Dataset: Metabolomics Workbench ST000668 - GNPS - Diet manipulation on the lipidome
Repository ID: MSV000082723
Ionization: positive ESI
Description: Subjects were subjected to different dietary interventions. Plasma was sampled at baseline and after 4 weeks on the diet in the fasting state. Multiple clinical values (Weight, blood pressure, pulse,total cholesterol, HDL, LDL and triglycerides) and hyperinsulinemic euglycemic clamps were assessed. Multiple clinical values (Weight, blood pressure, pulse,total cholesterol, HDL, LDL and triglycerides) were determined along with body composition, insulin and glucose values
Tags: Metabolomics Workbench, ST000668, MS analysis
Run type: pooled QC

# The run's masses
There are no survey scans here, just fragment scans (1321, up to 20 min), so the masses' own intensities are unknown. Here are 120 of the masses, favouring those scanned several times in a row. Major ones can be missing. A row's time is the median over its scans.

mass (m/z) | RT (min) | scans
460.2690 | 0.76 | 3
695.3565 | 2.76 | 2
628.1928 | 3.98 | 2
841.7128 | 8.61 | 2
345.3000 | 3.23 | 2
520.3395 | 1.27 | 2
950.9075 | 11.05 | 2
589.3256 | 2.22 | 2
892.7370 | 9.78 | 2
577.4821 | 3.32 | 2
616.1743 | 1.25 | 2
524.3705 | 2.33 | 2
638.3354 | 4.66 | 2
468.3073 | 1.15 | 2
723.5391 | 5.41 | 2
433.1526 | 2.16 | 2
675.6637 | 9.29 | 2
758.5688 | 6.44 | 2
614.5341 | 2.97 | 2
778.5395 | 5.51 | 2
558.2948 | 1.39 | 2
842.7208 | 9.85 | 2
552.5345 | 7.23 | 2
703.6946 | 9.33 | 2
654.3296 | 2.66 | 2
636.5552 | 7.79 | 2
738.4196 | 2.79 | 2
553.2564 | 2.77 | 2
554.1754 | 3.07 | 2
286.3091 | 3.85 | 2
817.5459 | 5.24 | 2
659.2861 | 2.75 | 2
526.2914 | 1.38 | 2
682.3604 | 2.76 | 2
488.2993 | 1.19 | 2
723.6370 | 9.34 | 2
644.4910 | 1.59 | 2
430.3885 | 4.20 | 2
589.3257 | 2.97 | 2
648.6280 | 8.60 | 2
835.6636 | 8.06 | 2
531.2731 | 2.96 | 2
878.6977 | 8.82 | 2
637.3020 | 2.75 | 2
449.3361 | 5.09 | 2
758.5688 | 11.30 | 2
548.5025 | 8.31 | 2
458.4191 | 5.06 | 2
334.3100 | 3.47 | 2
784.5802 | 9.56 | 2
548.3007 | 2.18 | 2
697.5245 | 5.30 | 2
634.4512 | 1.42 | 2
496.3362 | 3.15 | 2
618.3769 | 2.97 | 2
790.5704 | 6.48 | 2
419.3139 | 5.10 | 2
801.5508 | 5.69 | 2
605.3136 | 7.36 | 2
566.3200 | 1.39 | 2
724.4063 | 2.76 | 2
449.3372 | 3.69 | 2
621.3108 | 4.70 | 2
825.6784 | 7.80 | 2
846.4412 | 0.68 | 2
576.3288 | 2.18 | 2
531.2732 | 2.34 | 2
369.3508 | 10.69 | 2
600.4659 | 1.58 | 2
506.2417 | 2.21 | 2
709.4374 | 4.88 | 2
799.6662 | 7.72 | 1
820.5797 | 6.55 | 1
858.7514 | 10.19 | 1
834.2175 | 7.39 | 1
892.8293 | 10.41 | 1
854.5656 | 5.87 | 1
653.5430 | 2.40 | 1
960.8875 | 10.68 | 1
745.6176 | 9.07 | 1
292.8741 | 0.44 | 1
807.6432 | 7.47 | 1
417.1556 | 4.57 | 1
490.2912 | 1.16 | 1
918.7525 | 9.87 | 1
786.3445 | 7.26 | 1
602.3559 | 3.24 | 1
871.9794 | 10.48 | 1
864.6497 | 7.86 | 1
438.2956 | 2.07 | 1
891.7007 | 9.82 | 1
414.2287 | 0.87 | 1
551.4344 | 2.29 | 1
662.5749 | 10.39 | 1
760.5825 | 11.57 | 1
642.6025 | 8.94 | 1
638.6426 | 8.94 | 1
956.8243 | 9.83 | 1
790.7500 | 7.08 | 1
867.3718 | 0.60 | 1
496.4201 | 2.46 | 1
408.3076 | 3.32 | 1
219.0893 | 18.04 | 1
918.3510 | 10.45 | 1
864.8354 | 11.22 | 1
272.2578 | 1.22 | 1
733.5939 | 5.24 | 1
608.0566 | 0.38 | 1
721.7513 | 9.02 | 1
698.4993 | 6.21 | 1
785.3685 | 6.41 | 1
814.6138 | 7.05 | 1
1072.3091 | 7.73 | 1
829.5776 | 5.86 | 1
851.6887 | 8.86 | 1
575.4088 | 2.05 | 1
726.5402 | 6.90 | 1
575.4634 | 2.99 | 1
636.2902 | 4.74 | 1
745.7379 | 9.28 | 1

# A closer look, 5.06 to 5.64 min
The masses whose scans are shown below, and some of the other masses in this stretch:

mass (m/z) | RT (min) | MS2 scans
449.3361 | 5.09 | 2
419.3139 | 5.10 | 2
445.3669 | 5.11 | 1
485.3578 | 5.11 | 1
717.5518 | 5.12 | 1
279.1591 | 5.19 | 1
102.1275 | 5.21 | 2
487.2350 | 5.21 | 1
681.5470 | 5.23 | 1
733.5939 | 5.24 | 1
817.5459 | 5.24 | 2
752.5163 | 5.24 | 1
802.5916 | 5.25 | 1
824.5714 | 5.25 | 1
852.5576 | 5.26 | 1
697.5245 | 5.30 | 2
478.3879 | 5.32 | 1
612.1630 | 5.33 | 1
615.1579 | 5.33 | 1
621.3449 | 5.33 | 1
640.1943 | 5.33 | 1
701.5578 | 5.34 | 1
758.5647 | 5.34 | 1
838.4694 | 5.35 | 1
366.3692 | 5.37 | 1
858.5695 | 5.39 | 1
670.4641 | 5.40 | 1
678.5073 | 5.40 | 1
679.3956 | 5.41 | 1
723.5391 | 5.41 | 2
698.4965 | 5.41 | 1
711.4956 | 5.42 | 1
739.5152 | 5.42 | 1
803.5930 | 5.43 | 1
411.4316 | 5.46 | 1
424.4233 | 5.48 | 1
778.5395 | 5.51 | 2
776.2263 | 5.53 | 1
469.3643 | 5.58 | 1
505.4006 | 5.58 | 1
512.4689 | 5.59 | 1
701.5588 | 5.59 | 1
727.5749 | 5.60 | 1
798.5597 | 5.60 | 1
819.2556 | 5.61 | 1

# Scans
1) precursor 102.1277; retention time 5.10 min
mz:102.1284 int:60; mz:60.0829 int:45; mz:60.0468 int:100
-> Best ion formula, uncertain: C6H16N+. Some main peaks are unassigned, so the spectrum may be mixed.

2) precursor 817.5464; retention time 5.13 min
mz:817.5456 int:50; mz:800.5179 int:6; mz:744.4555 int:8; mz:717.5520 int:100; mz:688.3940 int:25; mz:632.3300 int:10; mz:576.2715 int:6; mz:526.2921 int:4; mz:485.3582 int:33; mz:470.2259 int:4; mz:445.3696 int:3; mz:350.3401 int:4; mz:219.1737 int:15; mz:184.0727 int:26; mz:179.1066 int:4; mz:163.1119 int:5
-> Best ion formula, uncertain: C48H73N4O7+. This scan alone may not settle the call.

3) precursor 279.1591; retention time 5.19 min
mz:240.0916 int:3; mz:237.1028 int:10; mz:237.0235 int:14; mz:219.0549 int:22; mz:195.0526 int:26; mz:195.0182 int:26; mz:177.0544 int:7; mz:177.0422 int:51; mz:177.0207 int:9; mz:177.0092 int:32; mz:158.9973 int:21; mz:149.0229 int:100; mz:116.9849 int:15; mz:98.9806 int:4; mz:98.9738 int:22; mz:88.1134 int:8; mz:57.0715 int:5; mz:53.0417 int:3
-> Peaks explained: 177.0544 C10H9O3+, 149.0229 C8H5O3+. Likely formula C16H22O4 ([M+H]+, ion C16H23O4+). Some main peaks are unassigned, so the spectrum may be mixed.

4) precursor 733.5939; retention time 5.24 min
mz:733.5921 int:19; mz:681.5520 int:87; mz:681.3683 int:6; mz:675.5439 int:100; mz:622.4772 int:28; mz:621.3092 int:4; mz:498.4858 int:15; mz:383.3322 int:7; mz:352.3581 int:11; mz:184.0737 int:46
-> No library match. Ranked ion formulas (unconfirmed): C40H81N2O9+, score 0.09.

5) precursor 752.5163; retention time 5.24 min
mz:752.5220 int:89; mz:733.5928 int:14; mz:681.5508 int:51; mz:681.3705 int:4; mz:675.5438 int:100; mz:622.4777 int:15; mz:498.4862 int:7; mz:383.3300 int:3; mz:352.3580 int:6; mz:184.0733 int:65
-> Best ion formula, uncertain: C42H75NO8P+.

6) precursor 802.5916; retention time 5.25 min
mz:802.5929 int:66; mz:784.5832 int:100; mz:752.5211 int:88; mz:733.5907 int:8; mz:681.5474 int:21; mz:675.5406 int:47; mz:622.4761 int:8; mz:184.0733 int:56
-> Tentatively the lipid PC 36:2;O (C44H84NO9P, [M+H]+).

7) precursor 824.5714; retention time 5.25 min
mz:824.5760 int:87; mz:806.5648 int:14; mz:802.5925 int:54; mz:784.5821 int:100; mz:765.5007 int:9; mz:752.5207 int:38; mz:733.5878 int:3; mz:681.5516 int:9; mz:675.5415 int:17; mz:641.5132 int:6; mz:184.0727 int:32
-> Appears at about the same time as scan 6, and together they fit one molecule, C44H84NO9P, as [M+H]+ there and [M+Na]+ here. Without that clue: Best ion formula, uncertain: C46H83NO9P+. This scan alone may not settle the call.

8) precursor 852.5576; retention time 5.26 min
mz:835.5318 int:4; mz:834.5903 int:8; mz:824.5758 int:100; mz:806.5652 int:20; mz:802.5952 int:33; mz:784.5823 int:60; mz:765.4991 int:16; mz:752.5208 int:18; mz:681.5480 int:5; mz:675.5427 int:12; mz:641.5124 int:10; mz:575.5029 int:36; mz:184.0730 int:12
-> Best ion formula, uncertain: C43H83NO13P+. This scan alone may not settle the call.

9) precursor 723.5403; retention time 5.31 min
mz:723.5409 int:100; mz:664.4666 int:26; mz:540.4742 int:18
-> Tentatively the lipid SM 34:2;O2 (C39H77N2O6P, [M+Na]+).

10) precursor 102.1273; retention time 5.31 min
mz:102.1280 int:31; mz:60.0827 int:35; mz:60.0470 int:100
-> Best ion formula, uncertain: C6H16N+. Some main peaks are unassigned, so the spectrum may be mixed.

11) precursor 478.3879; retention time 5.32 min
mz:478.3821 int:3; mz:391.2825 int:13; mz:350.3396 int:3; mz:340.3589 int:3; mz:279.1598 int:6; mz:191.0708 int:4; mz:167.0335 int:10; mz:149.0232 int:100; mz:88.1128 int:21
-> Best ion formula, uncertain: C29H52NO4+.

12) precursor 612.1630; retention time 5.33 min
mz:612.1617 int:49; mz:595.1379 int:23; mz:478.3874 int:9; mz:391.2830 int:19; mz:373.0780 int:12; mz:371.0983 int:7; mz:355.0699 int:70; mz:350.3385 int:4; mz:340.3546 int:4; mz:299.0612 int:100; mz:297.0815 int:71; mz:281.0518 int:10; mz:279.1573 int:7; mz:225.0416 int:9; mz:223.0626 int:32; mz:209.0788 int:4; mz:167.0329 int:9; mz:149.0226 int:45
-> Reads as siloxane background ion.

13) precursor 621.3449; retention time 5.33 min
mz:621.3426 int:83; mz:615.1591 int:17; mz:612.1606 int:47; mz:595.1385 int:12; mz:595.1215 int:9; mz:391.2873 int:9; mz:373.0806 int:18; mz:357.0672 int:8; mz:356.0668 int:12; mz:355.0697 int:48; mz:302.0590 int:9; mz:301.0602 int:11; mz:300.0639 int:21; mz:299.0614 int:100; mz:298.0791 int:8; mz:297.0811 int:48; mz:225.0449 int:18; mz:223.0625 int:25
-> Reads as siloxane background ion.

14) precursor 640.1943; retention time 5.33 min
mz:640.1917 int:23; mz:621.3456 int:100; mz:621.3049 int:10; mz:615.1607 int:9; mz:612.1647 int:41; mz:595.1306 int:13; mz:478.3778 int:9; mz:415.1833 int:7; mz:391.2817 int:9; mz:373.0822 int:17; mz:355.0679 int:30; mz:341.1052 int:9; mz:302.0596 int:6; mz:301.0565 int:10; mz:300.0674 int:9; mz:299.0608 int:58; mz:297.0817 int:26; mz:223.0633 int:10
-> Reads as siloxane background ion. This scan alone may not settle the call.

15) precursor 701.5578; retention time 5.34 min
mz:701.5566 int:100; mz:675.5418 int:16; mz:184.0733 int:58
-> Appears at about the same time as scan 9, and the two masses fit one molecule, C39H77N2O6P, as [M+Na]+ there and [M+H]+ here. Lipid: SM 34:2;O2 (C39H77N2O6P, [M+H]+).

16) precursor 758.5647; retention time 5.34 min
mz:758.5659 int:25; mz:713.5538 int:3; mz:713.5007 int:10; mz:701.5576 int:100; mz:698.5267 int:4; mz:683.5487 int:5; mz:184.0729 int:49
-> Best ion formula, uncertain: C42H81NO8P+. Some main peaks are unassigned, so the spectrum may be mixed.

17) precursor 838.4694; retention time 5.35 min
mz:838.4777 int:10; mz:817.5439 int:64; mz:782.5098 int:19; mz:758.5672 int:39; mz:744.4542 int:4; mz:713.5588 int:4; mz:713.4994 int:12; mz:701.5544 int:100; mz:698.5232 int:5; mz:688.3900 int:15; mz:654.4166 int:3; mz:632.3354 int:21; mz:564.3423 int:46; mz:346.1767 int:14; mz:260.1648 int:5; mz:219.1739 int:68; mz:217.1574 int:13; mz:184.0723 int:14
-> Best ion formula, uncertain: C48H69KN3O7+. This ion alone may not settle the call.

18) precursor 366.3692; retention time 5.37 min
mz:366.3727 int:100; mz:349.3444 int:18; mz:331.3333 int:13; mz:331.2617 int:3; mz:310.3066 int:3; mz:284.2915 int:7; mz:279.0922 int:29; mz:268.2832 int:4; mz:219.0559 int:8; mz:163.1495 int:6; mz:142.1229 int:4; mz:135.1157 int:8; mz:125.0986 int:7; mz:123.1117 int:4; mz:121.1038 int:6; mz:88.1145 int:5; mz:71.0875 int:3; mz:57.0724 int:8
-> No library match. No formula scored well. Losses from the precursor: NH3 to 349.3444, H2O + NH3 to 331.3333.

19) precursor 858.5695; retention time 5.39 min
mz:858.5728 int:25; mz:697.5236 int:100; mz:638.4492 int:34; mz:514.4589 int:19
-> Best ion formula, uncertain: C50H76N5O7+. This ion alone may not settle the call.

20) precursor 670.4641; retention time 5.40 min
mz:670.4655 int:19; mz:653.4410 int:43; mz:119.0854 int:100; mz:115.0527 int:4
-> Best ion formula, uncertain: C40H64NO7+.

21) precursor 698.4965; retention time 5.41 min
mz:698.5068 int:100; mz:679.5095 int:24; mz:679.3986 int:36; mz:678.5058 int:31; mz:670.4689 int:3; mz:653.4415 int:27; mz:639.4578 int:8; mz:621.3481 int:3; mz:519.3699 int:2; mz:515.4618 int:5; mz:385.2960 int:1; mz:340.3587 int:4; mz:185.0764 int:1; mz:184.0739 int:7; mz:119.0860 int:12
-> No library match. No formula scored well. Losses from the precursor: C2H7N to 653.4415. Small ions: 119.0860 C9H11+.

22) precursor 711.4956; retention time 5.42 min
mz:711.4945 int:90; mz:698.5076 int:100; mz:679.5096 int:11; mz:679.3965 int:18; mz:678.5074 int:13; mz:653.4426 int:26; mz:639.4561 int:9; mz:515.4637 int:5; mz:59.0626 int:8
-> Best ion formula, uncertain: C42H67N2O7+. This ion alone may not settle the call. Some main peaks are unassigned, so the spectrum may be mixed.

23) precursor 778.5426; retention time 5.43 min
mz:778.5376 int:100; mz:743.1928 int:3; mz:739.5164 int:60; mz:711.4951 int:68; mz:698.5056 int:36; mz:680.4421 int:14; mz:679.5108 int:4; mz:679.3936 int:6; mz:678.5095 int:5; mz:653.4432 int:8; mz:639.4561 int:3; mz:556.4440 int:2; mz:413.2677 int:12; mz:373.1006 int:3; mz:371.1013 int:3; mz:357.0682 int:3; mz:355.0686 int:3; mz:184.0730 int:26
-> Best ion formula, uncertain: C44H77NO8P+. This scan alone may not settle the call.

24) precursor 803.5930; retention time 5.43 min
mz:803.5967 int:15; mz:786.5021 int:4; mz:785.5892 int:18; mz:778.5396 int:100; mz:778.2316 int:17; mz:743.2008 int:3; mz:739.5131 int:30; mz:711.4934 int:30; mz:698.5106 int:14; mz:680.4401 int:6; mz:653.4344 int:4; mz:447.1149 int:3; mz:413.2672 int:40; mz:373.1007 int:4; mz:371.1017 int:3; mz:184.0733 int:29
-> Best ion formula, uncertain: C44H85NO9P+. The selected precursor is its M+1 isotope peak.

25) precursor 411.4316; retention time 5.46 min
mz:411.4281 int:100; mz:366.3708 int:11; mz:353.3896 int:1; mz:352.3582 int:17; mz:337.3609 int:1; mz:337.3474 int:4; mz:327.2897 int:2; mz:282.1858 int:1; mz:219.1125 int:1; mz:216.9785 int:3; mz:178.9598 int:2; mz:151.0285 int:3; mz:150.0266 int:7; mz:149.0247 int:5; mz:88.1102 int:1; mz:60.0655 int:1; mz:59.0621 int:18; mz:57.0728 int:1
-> Best ion formula, uncertain: C26H55N2O+.

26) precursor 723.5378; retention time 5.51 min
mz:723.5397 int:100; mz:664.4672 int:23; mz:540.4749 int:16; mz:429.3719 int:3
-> Appears at about the same time as scan 15, and the two masses fit one molecule, C39H77N2O6P, as [M+H]+ there and [M+Na]+ here. Tentatively the lipid SM 34:2;O2 (C39H77N2O6P, [M+Na]+).

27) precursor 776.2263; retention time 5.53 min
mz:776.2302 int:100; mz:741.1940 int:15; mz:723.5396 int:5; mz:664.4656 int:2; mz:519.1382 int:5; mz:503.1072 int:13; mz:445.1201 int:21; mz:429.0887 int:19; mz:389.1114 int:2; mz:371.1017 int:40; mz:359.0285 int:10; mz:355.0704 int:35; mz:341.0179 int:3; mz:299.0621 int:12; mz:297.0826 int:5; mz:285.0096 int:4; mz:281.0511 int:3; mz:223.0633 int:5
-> Reads as siloxane background ion.

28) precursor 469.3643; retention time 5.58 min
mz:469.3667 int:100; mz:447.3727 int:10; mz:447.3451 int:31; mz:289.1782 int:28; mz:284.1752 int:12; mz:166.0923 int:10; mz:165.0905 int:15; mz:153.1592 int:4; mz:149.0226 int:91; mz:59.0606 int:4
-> Composition C29H50NaO3+; not identified further. This scan alone may not settle the call.

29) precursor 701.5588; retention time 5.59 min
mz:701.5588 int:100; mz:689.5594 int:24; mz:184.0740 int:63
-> Likely formula C39H77N2O6P ([M+H]+, ion C39H78N2O6P+). Class: Sphingolipids.

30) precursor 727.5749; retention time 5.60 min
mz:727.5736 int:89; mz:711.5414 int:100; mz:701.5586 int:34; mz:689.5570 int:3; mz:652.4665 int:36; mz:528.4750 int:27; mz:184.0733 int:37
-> Assigned product ions: 711.5414 C40H76N2O6P+, 701.5586 C39H78N2O6P+, 528.4750 C35H62NO2+, 184.0733 C5H15NO4P+. Likely formula C41H79N2O6P ([M+H]+, ion C41H80N2O6P+).

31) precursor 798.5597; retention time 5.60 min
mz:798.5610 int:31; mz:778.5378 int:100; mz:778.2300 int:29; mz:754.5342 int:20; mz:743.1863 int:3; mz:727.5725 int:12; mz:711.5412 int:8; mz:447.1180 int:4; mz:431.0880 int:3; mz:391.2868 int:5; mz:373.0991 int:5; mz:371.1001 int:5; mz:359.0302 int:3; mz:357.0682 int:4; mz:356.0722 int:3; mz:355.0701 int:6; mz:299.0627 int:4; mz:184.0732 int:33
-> Best ion formula, uncertain: C44H81NO9P+.

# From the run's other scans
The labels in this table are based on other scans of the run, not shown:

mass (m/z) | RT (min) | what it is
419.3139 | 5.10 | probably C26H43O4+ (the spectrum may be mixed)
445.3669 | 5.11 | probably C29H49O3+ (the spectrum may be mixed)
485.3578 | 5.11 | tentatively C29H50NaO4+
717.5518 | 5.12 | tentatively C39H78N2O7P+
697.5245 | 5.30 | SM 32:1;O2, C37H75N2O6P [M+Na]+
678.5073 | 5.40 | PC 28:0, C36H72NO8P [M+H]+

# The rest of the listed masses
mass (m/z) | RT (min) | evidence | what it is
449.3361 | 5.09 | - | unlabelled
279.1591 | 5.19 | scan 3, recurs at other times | probably C16H22O4 [M+H]+ (the spectrum may be mixed) (perhaps background, or a peak's tail)
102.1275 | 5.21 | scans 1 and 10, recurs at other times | tentatively C6H16N+ (the spectrum may be mixed) (perhaps background, or a peak's tail)
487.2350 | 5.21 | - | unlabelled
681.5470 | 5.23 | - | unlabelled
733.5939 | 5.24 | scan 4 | unlabelled
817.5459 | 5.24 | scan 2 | tentatively C48H73N4O7+
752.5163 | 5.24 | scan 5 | tentatively C42H75NO8P+
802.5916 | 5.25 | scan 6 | tentatively PC 36:2;O, C44H84NO9P [M+H]+
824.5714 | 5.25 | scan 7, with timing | tentatively C46H83NO9P+, though it may just be [M+Na]+ of the molecule that gives 802.5916 (tentatively PC 36:2;O)
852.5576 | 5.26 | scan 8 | tentatively C43H83NO13P+
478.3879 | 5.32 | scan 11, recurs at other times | tentatively C29H52NO4+ (perhaps background, or a peak's tail)
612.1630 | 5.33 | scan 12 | probably a siloxane background ion
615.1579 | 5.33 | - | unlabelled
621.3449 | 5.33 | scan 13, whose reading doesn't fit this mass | unlabelled
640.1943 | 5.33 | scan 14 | probably a siloxane background ion
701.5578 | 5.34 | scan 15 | SM 34:2;O2, C39H77N2O6P [M+H]+
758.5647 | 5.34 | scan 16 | tentatively C42H81NO8P+ (the spectrum may be mixed)
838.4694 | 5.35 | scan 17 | tentatively C48H69KN3O7+
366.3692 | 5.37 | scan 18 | unlabelled
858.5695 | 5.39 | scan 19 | tentatively C50H76N5O7+
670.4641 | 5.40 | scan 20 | tentatively C40H64NO7+
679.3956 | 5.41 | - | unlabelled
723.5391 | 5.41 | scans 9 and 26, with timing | probably [M+Na]+ of the molecule that gives 701.5578 (SM 34:2;O2)
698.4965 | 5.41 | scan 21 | unlabelled
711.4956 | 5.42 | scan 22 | tentatively C42H67N2O7+ (the spectrum may be mixed)
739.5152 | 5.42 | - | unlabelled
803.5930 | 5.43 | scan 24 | perhaps an isotope peak of C44H85NO9P+
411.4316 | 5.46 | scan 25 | tentatively C26H55N2O+
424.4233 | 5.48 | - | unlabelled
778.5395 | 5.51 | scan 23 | tentatively C44H77NO8P+
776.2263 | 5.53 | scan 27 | probably a siloxane background ion
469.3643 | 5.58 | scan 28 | probably C29H50NaO3+
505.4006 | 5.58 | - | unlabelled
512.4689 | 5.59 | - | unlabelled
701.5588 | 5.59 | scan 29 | probably C39H77N2O6P [M+H]+
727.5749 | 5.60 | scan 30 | probably C41H79N2O6P [M+H]+
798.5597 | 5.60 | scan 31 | tentatively C44H81NO9P+
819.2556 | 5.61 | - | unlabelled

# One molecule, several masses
- At 5.34 min, 2 masses probably come from one molecule, SM 34:2;O2 (C39H77N2O6P): 701.5578 [M+H]+ and 723.5391 [M+Na]+.